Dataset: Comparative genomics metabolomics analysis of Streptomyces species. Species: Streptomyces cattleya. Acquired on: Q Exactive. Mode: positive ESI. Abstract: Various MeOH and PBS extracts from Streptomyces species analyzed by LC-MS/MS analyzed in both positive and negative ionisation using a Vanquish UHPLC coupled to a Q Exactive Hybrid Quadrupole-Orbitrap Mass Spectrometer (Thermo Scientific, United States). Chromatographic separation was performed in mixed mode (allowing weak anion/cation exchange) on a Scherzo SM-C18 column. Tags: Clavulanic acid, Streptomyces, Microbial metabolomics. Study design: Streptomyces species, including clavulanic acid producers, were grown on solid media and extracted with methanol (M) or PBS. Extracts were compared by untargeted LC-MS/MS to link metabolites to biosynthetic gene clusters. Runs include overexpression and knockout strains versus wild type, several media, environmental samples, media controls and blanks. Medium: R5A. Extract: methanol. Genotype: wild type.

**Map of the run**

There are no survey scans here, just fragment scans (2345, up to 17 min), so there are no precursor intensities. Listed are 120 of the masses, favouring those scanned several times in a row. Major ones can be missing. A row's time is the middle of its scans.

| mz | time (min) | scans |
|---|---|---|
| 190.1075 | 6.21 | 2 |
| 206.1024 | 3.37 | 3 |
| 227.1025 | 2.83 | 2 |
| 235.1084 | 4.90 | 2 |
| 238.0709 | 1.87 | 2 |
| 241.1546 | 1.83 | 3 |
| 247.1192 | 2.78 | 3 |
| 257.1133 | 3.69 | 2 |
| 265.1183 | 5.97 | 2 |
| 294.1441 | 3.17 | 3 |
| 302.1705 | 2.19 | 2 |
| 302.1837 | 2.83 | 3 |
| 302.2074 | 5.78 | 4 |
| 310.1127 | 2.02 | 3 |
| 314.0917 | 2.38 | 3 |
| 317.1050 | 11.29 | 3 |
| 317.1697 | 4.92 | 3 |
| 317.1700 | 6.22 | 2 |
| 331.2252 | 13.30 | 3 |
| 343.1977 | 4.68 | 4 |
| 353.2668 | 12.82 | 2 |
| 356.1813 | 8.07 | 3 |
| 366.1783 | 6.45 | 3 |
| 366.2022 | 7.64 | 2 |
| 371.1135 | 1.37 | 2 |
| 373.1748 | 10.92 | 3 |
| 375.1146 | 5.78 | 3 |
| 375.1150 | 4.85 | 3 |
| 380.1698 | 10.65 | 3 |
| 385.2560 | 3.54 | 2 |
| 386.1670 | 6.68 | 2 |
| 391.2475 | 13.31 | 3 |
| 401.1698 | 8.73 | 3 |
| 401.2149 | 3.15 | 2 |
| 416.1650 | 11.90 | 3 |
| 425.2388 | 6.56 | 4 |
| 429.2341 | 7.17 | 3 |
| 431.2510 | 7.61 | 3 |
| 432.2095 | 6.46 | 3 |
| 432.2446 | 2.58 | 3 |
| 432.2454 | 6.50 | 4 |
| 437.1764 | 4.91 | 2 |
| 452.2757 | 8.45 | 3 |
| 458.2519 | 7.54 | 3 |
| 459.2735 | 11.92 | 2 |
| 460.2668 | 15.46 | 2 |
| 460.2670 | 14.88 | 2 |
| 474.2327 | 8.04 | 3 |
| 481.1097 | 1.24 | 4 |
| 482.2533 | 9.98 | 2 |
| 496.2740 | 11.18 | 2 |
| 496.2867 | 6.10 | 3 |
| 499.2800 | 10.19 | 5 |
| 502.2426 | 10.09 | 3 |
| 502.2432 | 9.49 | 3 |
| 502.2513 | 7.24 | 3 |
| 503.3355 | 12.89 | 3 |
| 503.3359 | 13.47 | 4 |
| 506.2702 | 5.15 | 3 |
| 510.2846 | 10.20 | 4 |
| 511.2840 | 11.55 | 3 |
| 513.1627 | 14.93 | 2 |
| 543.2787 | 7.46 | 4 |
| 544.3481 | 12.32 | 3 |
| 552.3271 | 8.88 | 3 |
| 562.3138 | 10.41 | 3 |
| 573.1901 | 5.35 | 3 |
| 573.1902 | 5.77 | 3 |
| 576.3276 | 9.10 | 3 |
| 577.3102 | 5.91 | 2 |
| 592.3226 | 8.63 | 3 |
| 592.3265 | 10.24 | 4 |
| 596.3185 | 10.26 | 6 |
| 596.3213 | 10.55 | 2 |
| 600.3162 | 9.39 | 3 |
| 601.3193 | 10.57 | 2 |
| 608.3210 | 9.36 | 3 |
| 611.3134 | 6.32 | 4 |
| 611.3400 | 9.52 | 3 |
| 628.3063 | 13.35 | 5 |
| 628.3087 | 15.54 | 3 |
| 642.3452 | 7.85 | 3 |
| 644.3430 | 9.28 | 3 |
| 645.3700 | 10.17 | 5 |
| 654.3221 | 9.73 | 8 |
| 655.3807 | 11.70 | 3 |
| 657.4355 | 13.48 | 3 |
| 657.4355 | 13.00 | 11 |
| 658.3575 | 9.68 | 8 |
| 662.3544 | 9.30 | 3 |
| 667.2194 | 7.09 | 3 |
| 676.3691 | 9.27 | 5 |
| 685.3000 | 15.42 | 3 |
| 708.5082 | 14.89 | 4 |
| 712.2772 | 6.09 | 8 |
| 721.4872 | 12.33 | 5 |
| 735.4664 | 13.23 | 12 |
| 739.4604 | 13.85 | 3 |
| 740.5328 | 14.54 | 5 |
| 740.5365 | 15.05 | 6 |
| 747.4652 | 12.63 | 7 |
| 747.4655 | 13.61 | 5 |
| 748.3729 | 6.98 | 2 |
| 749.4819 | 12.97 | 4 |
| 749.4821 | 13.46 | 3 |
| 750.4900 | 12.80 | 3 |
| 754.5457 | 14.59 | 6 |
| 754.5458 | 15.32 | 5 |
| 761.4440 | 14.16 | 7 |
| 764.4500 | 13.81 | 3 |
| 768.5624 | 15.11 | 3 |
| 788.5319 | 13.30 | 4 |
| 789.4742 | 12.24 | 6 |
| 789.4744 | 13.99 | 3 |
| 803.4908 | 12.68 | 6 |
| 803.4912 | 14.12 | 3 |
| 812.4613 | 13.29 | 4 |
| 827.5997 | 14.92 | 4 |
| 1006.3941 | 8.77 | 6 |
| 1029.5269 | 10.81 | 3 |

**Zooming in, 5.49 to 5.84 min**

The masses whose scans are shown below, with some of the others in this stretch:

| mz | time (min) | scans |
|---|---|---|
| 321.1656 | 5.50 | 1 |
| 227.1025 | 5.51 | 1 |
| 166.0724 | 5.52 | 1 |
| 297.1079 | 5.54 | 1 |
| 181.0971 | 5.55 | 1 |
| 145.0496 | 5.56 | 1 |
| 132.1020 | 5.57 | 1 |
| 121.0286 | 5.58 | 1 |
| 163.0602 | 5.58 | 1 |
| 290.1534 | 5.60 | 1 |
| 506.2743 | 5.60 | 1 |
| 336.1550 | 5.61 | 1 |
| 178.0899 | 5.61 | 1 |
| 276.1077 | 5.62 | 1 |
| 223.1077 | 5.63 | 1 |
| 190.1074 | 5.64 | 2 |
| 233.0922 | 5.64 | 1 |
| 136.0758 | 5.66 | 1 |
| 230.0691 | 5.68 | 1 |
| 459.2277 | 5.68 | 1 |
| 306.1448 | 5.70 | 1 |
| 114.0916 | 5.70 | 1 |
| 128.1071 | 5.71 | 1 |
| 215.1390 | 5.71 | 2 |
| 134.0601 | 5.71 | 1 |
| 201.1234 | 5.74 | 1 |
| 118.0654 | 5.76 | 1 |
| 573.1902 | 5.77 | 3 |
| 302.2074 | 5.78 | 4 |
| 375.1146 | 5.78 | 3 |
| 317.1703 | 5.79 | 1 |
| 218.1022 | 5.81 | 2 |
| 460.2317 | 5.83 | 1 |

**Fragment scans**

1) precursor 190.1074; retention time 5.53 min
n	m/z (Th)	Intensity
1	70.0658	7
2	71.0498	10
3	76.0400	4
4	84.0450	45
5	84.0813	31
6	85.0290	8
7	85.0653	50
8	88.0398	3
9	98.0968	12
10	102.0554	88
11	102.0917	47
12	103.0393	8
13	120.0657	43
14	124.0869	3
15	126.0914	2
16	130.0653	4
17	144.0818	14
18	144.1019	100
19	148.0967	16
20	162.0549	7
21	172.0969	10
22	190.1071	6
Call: [M+H]+ of C8H15NO4; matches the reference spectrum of CCCC(=O)NC(C(=O)O)C(C)O.
Assigned peaks:
  m/z 190.1071 C8H16NO4+ (precursor)
  m/z 172.0969 C8H14NO3+ (loss of H2O)
  m/z 148.0967 C6H14NO3+ (loss of C2H2O)
  m/z 144.1019 C7H14NO2+ (loss of CH2O2)
  m/z 126.0914 C7H12NO+ (loss of CH2O2 + H2O)
  m/z 120.0657 C4H10NO3+ (*NC(C(=O)O)C(C)O)
  m/z 103.0393 C4H7O3+ (*C(C(=O)O)C(C)O)
  m/z 102.0917 C5H12NO+ (loss of C3H4O3)
  m/z 102.0554 C4H8NO2+ (loss of C4H8O2)
  m/z 98.0968 C6H12N+ (loss of C2H4O4)
  m/z 88.0398 C3H6NO2+
  m/z 85.0653 C5H9O+
  m/z 85.0290 C4H5O2+
  m/z 84.0813 C5H10N+
  m/z 84.0450 C4H6NO+
  m/z 76.0400 C2H6NO2+
  m/z 71.0498 C4H7O+ (*C(=O)CCC)
  m/z 70.0658 C4H8N+

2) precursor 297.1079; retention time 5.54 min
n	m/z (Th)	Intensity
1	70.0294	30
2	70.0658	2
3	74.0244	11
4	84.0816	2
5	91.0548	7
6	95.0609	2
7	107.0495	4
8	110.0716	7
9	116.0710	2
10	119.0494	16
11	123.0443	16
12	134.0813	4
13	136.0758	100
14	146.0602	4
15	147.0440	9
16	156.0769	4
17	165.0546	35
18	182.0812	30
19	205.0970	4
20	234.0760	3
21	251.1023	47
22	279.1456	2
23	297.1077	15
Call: Tentatively NC(CC(=O)NC(Cc1ccc(O)cc1)C(=O)O)C(=O)O (C13H16N2O6, [M+H]+). (p = 0.61).
Ranked candidates for C13H16N2O6 [M+H]+:
  NC(CC(=O)NC(Cc1ccc(O)cc1)C(=O)O)C(=O)O (0.61)
  Aspartyltyrosine, NC(CC(=O)O)C(=O)NC(Cc1ccc(O)cc1)C(=O)O (0.09)
  something else (0.30)
Assigned peaks:
  m/z 297.1077 C13H17N2O6+ (precursor)
  m/z 251.1023 C12H15N2O4+ (loss of CH2O2)
  m/z 182.0812 C9H12NO3+
  m/z 165.0546 C9H9O3+
  m/z 147.0440 C9H7O2+
  m/z 136.0758 C8H10NO+
  m/z 134.0813 C5H12NO3+
  m/z 123.0443 C7H7O2+
  m/z 119.0494 C8H7O+
  m/z 91.0548 C7H7+
  m/z 74.0244 C2H4NO2+
  m/z 70.0294 C3H4NO+

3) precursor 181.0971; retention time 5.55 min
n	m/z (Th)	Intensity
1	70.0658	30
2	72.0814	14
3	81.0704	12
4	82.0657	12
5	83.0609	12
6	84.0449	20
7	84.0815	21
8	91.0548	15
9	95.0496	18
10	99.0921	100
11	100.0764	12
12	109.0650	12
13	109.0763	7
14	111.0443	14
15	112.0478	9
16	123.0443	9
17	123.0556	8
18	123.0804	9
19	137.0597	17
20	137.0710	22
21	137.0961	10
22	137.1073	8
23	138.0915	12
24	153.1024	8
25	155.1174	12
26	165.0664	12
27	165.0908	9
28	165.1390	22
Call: The ion is C9H13N2O2+. Possibly formed in the source. (p = 0.99).
Assigned peaks:
  m/z 165.0664 C8H9N2O2+ (loss of CH4)
  m/z 153.1024 C8H13N2O+ (loss of CO)
  m/z 138.0915 C8H12NO+ (loss of HNCO)
  m/z 137.1073 C8H13N2+ (loss of CO2)
  m/z 137.0710 C7H9N2O+ (loss of C2H4O)
  m/z 137.0597 C8H9O2+ (loss of CH4N2)
  m/z 123.0804 C8H11O+ (loss of CH2N2O)
  m/z 123.0556 C6H7N2O+ (loss of C3H6O)
  m/z 123.0443 C7H7O2+ (loss of C2H6N2)
  m/z 111.0443 C6H7O2+ (loss of C3H6N2)
  m/z 109.0763 C6H9N2+ (loss of C3H4O2)
  m/z 109.0650 C7H9O+ (loss of C2H4N2O)
  m/z 100.0764 C5H10NO+ (loss of C4H3NO)
  m/z 99.0921 C5H11N2+ (loss of C4H2O2)
  m/z 95.0496 C6H7O+ (loss of C3H6N2O)
  m/z 91.0548 C7H7+ (loss of C2H6N2O2)
  m/z 84.0815 C5H10N+ (loss of C4H3NO2)
  m/z 84.0449 C4H6NO+ (loss of C5H7NO)
  m/z 83.0609 C4H7N2+ (loss of C5H6O2)
  m/z 82.0657 C5H8N+ (loss of C4H5NO2)
  m/z 81.0704 C6H9+
  m/z 72.0814 C4H10N+
  m/z 70.0658 C4H8N+

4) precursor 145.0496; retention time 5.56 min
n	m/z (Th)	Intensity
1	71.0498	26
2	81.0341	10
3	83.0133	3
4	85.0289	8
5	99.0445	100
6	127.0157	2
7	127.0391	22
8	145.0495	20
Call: The ion is C6H9O4+. (p = 1.00).
Assigned peaks:
  m/z 145.0495 C6H9O4+ (precursor)
  m/z 127.0391 C6H7O3+ (loss of H2O)
  m/z 99.0445 C5H7O2+ (loss of CH2O2)
  m/z 85.0289 C4H5O2+ (loss of C2H4O2)
  m/z 81.0341 C5H5O+ (loss of CH2O2 + H2O)
  m/z 71.0498 C4H7O+ (loss of C2H2O3)

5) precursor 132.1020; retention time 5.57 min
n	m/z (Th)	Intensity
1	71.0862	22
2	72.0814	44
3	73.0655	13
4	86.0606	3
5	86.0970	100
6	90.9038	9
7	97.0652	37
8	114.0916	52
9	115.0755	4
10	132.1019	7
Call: C6H14NO2+; most likely C6H13NO2 as [M+H]+. No structure assigned. (p = 0.97).
Ranked candidates for C6H13NO2 [M+H]+:
  2-hydroxy-3-methylpentanamide, CCC(C)C(O)C(N)=O (0.17)
  3-hydroxy-3-methylpentanamide, CCC(C)(O)CC(N)=O (0.06)
  4-hydroxy-3-methylpentanamide, CC(O)C(C)CC(N)=O (0.06)
  CCC(O)C(C)C(N)=O (in silico) (0.03)
  something else (0.68)
Assigned peaks:
  m/z 132.1019 C6H14NO2+ (precursor)
  m/z 114.0916 C6H12NO+ (loss of H2O)
  m/z 97.0652 C6H9O+ (loss of H2O + NH3)
  m/z 86.0970 C5H12N+ (loss of CH2O2)
  m/z 73.0655 C4H9O+ (loss of C2H5NO)
  m/z 72.0814 C4H10N+ (loss of C2H4O2)
  m/z 71.0862 C5H11+ (loss of CH3NO2)

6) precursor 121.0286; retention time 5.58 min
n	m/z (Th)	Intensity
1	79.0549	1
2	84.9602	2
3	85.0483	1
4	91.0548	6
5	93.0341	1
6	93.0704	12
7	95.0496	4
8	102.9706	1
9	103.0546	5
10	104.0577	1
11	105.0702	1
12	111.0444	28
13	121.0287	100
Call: The ion is C7H5O2+.

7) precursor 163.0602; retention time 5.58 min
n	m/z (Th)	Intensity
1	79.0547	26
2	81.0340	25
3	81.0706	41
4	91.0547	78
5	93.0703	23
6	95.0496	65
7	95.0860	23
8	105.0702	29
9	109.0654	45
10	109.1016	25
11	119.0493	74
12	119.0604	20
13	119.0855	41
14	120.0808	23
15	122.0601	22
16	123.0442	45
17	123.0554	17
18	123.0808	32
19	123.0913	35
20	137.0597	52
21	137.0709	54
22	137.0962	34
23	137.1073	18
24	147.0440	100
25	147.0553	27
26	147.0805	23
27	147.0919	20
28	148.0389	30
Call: By mass alone: 119.0604 C7H7N2+, 109.0654 C7H9O+, 95.0496 C6H7O+, 93.0703 C7H9+.

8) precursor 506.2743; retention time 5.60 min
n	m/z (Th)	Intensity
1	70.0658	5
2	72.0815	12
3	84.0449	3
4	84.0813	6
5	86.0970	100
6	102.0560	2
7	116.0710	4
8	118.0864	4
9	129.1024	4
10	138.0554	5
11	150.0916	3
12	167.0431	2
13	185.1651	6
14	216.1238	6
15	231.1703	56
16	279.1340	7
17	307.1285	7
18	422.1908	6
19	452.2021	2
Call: By mass alone: 86.0970 C5H12N+, 84.0813 C5H10N+.

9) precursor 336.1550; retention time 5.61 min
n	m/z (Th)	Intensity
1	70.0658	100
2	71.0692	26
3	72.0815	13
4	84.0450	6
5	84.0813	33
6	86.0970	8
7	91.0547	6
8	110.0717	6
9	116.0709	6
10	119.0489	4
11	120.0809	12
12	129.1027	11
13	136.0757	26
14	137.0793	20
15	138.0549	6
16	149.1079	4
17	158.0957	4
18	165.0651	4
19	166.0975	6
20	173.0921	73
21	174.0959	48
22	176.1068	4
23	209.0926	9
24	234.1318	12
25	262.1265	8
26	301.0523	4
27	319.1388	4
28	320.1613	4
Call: C16H22N3O5+; most likely C16H21N3O5 as [M+H]+. No structure assigned. (p = 0.96).
Ranked candidates for C16H21N3O5 [M+H]+:
  Tyr-Pro-Gly, NC(Cc1ccc(O)cc1)C(=O)N1CCCC1C(=O)NCC(=O)O (0.52)
  something else (0.48)
Assigned peaks:
  m/z 209.0926 C10H13N2O3+
  m/z 173.0921 C7H13N2O3+
  m/z 166.0975 C8H12N3O+
  m/z 149.1079 C9H13N2+
  m/z 138.0549 C7H8NO2+
  m/z 136.0757 C8H10NO+
  m/z 129.1027 C6H13N2O+
  m/z 120.0809 C8H10N+
  m/z 119.0489 C8H7O+
  m/z 116.0709 C5H10NO2+
  m/z 110.0717 C5H8N3+
  m/z 91.0547 C7H7+
  m/z 86.0970 C5H12N+
  m/z 84.0813 C5H10N+
  m/z 84.0450 C4H6NO+
  m/z 72.0815 C4H10N+
  m/z 70.0658 C4H8N+

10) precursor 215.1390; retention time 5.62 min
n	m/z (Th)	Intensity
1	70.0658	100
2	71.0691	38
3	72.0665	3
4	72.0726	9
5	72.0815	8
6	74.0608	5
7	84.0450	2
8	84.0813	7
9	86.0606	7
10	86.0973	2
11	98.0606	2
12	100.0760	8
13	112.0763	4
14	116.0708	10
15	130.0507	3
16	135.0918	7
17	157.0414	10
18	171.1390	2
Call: C10H19N2O3+; most likely C10H18N2O3 as [M+H]+. No structure assigned. (p = 0.87).
Assigned peaks:
  m/z 135.0918 C8H11N2+
  m/z 116.0708 C5H10NO2+ (loss of C5H9NO)
  m/z 112.0763 C6H10NO+
  m/z 100.0760 C5H10NO+
  m/z 86.0606 C4H8NO+
  m/z 84.0813 C5H10N+
  m/z 74.0608 C3H8NO+
  m/z 72.0815 C4H10N+
  m/z 70.0658 C4H8N+

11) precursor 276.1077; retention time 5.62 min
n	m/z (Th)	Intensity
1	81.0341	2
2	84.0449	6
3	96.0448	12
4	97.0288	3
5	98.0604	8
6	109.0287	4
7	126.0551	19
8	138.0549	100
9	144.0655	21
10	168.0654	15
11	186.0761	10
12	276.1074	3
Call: The ion is C11H18NO7+. (p = 1.00). Class: Organooxygen compounds.
Assigned peaks:
  m/z 276.1074 C11H18NO7+ (precursor)
  m/z 186.0761 C8H12NO4+ (loss of C3H6O3)
  m/z 168.0654 C8H10NO3+
  m/z 144.0655 C6H10NO3+
  m/z 138.0549 C7H8NO2+
  m/z 126.0551 C6H8NO2+
  m/z 109.0287 C6H5O2+
  m/z 98.0604 C5H8NO+
  m/z 96.0448 C5H6NO+
  m/z 84.0449 C4H6NO+

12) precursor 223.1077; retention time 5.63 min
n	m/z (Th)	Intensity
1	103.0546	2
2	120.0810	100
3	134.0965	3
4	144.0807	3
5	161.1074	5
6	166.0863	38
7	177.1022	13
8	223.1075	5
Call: [M+H]+, C11H14N2O3, NCC(=O)NC(Cc1ccccc1)C(=O)O, Glycyl-L-phenylalanine [level 2]. Belongs to Organic acids and derivatives > Carboxylic acids and derivatives.
Assigned peaks:
  m/z 223.1075 C11H15N2O3+ (precursor)
  m/z 177.1022 C10H13N2O+ (loss of CH2O2)
  m/z 166.0863 C9H12NO2+ (*NC(Cc1ccccc1)C(=O)O)
  m/z 120.0810 C8H10N+ phenylalanine immonium
  m/z 103.0546 C8H7+

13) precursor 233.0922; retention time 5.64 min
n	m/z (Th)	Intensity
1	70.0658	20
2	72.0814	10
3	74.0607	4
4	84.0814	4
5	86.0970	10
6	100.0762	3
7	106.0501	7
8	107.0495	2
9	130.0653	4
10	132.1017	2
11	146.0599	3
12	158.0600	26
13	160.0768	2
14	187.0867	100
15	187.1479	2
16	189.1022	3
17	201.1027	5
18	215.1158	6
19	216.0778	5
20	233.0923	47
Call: C12H13N2O3+; most likely C12H12N2O3 as [M+H]+. No structure assigned. (p = 0.86).
Ranked candidates for C12H12N2O3 [M+H]+:
  2-oxospiro[1H-indole-3,4'-pyrrolidine]-2'-carboxylic acid, O=C(O)C1CC2(CN1)C(=O)Nc1ccccc12 (0.46)
  O=C(O)C1CCC2Nc3ccccc3C(=O)N21 (0.23)
  something else (0.31)
Assigned peaks:
  m/z 233.0923 C12H13N2O3+ (precursor)
  m/z 187.0867 C11H11N2O+ (loss of CH2O2)
  m/z 158.0600 C10H8NO+ (loss of C2H5NO2)
  m/z 106.0501 C3H8NO3+
  m/z 70.0658 C4H8N+

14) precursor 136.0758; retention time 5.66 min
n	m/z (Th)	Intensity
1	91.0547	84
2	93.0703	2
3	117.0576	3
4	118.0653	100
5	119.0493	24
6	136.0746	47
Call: The ion is C8H10NO+. (p = 1.00).
Assigned peaks:
  m/z 136.0746 C8H10NO+ (precursor)
  m/z 119.0493 C8H7O+ (loss of NH3)
  m/z 118.0653 C8H8N+ (loss of H2O)
  m/z 91.0547 C7H7+ (loss of CH3NO)

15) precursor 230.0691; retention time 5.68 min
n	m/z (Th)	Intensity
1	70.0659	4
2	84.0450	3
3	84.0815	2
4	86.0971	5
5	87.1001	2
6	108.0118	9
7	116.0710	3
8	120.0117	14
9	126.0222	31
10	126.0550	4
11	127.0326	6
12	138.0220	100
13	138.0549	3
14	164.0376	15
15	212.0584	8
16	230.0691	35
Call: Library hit: TES; C6H15NO6S; [M+H]+; O=S(=O)(O)CCNC(CO)(CO)CO.
Assigned peaks:
  m/z 230.0691 C6H16NO6S+ (precursor)
  m/z 212.0584 C6H14NO5S+ (loss of H2O)
  m/z 164.0376 C5H10NO3S+
  m/z 138.0220 C3H8NO3S+ (loss of C3H8O3)
  m/z 126.0222 C2H8NO3S+
  m/z 120.0117 C3H6NO2S+
  m/z 108.0118 C2H6NO2S+

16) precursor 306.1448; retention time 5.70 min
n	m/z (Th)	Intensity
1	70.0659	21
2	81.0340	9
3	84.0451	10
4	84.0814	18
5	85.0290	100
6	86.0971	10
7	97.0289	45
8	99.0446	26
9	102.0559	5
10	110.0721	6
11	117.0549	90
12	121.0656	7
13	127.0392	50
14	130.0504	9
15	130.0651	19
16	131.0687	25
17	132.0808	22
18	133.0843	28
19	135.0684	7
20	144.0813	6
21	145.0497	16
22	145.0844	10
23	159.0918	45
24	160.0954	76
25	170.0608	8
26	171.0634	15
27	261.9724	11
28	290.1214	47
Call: By mass alone: 159.0918 C10H11N2+, 145.0497 C6H9O4+, 144.0813 C10H10N+, 132.0808 C9H10N+, 130.0651 C9H8N+, 130.0504 C5H8NO3+, 127.0392 C6H7O3+, 117.0549 C5H9O3+, 99.0446 C5H7O2+, 97.0289 C5H5O2+, 85.0290 C4H5O2+, 81.0340 C5H5O+.

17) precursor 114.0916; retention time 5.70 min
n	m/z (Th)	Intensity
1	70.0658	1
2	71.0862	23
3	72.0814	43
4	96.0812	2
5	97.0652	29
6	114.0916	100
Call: C6H12NO+; most likely C6H11NO as [M+H]+. No structure assigned. (p = 0.95).
Assigned peaks:
  m/z 114.0916 C6H12NO+ (precursor)
  m/z 97.0652 C6H9O+ (loss of NH3)
  m/z 96.0812 C6H10N+ (loss of H2O)
  m/z 72.0814 C4H10N+ (loss of C2H2O)
  m/z 71.0862 C5H11+ (loss of HNCO)

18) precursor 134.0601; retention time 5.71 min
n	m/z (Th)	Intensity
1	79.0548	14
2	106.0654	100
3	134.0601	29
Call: The ion is C8H8NO+. (p = 1.00).
Ranked candidates:
  2-Amino-3-methylbenzoic acid, Cc1cccc(C(=O)O)c1N as [M+H-H2O]+ (0.27)
  2-Oxindole, O=C1Cc2ccccc2N1 as [M+H]+ (0.05)
  Mandelonitrile, N#CC(O)c1ccccc1 as [M+H]+ (0.04)
  2-Amino-4-methylbenzoic acid, Cc1ccc(C(=O)O)c(N)c1 as [M+H-H2O]+ (0.03)
  something else (0.61)
Assigned peaks:
  m/z 134.0601 C8H8NO+ (precursor)
  m/z 106.0654 C7H8N+ (loss of CO)
  m/z 79.0548 C6H7+ (loss of C2HNO)

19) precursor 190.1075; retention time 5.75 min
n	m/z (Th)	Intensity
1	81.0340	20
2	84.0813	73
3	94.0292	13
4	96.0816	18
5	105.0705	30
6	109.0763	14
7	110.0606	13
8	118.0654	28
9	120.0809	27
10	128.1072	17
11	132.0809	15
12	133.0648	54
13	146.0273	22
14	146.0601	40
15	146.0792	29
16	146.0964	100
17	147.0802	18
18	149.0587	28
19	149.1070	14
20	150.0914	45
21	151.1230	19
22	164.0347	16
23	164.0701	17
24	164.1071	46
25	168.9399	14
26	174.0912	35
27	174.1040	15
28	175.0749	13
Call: Best ion formula, uncertain: C8H16NO4+. Much of the strong signal is not assigned to this ion.

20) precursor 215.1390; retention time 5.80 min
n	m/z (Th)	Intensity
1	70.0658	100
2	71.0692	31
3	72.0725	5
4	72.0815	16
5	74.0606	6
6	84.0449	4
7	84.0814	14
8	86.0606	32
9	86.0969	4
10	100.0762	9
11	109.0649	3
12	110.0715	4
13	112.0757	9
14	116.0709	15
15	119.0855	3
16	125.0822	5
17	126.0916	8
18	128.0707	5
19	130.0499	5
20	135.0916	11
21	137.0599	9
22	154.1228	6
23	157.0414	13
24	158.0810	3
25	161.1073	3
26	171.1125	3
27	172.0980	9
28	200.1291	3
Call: C10H19N2O3+; most likely C10H18N2O3 as [M+H]+. No structure assigned. (p = 0.99). Class: Carboxylic acids and derivatives.
Ranked candidates for C10H18N2O3 [M+H]+:
  H-Pro-Val-OH, CC(C)C(NC(=O)C1CCCN1)C(=O)O (0.20)
  something else (0.80)
Assigned peaks:
  m/z 172.0980 C8H14NO3+ (loss of C2H5N)
  m/z 154.1228 C9H16NO+ (loss of CH3NO2)
  m/z 137.0599 C8H9O2+
  m/z 135.0916 C8H11N2+
  m/z 130.0499 C5H8NO3+ (loss of C5H11N)
  m/z 128.0707 C6H10NO2+ (loss of C4H9NO)
  m/z 126.0916 C7H12NO+ (loss of C3H7NO2)
  m/z 116.0709 C5H10NO2+ (loss of C5H9NO)
  m/z 112.0757 C6H10NO+
  m/z 100.0762 C5H10NO+
  m/z 86.0969 C5H12N+
  m/z 86.0606 C4H8NO+
  m/z 84.0814 C5H10N+
  m/z 84.0449 C4H6NO+
  m/z 74.0606 C3H8NO+
  m/z 72.0815 C4H10N+
  m/z 70.0658 C4H8N+

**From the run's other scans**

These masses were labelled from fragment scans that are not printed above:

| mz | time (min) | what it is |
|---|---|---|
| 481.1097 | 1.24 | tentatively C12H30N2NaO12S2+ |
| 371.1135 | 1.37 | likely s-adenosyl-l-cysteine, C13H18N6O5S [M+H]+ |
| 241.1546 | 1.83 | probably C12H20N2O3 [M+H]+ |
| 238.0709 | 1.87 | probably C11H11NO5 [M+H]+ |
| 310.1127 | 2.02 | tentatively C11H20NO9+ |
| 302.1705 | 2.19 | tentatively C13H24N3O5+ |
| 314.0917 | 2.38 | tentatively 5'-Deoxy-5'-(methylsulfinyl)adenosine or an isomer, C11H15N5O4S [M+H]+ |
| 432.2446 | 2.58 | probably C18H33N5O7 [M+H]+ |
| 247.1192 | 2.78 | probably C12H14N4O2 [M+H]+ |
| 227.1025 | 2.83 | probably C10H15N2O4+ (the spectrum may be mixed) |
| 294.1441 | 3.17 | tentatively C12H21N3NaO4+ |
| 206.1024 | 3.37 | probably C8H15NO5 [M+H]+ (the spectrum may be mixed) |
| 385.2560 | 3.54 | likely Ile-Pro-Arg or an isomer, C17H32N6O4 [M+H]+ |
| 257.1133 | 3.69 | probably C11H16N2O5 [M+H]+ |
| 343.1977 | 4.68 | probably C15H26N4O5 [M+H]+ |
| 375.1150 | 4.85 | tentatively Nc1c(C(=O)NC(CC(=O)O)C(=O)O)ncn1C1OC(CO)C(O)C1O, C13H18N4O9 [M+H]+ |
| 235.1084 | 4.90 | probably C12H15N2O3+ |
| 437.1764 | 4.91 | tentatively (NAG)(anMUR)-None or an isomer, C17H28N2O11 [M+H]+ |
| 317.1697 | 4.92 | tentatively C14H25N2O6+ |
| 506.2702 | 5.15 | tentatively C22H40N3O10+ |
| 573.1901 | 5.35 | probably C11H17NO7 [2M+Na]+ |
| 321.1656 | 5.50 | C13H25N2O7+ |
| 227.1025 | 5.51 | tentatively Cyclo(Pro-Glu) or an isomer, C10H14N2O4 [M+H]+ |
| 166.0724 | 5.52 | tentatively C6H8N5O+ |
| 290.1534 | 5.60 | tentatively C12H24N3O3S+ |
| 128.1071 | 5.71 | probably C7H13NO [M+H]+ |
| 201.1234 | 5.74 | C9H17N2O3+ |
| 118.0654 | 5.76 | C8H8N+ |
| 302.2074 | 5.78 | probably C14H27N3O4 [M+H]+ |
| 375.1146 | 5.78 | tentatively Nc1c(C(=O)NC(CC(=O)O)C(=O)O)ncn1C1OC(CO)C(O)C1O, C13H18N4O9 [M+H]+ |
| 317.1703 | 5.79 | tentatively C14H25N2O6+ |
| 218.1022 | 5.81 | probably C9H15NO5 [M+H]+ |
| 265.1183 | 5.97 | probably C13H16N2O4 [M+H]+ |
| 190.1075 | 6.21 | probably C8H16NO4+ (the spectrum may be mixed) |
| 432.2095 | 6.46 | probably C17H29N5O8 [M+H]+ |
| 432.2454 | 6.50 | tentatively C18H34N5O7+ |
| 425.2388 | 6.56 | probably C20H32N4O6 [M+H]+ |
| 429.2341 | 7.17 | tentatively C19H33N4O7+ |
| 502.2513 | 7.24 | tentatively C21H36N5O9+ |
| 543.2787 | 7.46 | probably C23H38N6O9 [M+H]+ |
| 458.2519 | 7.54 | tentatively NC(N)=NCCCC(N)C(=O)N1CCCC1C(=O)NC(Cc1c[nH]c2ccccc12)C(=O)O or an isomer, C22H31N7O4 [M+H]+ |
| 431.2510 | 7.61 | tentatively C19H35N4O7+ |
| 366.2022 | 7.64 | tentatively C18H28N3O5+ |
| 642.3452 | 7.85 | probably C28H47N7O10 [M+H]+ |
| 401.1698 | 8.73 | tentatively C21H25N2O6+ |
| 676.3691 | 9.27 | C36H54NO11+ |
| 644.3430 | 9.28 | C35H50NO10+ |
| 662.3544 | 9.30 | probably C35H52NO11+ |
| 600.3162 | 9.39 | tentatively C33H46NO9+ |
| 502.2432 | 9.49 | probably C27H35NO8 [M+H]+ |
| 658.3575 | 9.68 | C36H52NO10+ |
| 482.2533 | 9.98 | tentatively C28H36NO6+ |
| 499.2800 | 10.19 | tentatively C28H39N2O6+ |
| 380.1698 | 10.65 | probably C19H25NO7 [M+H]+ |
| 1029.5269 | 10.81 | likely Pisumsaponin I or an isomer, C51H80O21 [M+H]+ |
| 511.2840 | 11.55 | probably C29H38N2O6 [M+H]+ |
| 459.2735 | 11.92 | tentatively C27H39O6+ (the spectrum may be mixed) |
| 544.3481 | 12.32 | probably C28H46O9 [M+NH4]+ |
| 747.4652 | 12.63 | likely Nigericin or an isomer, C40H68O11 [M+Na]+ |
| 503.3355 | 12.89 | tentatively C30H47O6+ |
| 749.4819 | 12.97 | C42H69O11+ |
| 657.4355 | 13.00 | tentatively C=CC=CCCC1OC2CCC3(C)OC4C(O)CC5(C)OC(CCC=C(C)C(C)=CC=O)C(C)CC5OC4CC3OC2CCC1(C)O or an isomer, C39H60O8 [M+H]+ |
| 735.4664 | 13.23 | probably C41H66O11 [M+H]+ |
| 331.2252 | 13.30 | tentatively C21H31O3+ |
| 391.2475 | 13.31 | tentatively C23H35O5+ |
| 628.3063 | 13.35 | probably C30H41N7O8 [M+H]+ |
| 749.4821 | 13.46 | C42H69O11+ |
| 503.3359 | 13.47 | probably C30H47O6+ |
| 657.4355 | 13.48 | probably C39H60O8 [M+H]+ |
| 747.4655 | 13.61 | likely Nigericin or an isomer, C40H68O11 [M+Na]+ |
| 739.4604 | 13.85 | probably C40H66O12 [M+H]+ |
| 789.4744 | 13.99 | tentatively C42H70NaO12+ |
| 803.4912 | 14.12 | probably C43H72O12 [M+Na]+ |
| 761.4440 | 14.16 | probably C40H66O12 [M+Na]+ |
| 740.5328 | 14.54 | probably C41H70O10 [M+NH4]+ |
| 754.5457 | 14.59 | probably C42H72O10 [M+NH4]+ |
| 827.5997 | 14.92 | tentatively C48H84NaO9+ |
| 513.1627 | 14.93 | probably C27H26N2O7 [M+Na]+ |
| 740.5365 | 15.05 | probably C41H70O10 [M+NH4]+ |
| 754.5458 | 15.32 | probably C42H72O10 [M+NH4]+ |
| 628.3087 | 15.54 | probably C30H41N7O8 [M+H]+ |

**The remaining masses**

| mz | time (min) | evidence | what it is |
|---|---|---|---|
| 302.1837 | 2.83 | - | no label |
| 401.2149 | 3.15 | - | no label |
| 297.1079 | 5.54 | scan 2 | tentatively NC(CC(=O)NC(Cc1ccc(O)cc1)C(=O)O)C(=O)O, C13H16N2O6 [M+H]+ |
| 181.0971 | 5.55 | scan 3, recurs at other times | C9H13N2O2+ (perhaps background, or a peak's tail) |
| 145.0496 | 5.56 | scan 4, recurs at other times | C6H9O4+ (perhaps background, or a peak's tail) |
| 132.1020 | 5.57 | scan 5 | probably C6H13NO2 [M+H]+ |
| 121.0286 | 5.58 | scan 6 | probably C7H5O2+ |
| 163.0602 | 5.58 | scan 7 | no label |
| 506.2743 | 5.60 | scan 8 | no label |
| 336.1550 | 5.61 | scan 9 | probably C16H21N3O5 [M+H]+ |
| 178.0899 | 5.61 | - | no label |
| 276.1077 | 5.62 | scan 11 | C11H18NO7+ |
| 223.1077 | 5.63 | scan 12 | putatively Glycyl-L-phenylalanine, C11H14N2O3 [M+H]+ |
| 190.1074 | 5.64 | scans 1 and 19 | putatively CCCC(=O)NC(C(=O)O)C(C)O, C8H15NO4 [M+H]+ |
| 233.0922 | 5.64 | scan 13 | probably C12H12N2O3 [M+H]+ |
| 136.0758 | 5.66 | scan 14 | C8H10NO+ |
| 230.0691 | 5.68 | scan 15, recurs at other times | putatively TES, C6H15NO6S [M+H]+, usually a lab contaminant (perhaps background, or a peak's tail) |
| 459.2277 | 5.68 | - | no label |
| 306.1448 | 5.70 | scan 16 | no label |
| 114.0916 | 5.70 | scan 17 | probably C6H11NO [M+H]+ |
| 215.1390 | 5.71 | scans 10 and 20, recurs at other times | probably C10H18N2O3 [M+H]+ (perhaps background, or a peak's tail) |
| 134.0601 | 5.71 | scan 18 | C8H8NO+ |
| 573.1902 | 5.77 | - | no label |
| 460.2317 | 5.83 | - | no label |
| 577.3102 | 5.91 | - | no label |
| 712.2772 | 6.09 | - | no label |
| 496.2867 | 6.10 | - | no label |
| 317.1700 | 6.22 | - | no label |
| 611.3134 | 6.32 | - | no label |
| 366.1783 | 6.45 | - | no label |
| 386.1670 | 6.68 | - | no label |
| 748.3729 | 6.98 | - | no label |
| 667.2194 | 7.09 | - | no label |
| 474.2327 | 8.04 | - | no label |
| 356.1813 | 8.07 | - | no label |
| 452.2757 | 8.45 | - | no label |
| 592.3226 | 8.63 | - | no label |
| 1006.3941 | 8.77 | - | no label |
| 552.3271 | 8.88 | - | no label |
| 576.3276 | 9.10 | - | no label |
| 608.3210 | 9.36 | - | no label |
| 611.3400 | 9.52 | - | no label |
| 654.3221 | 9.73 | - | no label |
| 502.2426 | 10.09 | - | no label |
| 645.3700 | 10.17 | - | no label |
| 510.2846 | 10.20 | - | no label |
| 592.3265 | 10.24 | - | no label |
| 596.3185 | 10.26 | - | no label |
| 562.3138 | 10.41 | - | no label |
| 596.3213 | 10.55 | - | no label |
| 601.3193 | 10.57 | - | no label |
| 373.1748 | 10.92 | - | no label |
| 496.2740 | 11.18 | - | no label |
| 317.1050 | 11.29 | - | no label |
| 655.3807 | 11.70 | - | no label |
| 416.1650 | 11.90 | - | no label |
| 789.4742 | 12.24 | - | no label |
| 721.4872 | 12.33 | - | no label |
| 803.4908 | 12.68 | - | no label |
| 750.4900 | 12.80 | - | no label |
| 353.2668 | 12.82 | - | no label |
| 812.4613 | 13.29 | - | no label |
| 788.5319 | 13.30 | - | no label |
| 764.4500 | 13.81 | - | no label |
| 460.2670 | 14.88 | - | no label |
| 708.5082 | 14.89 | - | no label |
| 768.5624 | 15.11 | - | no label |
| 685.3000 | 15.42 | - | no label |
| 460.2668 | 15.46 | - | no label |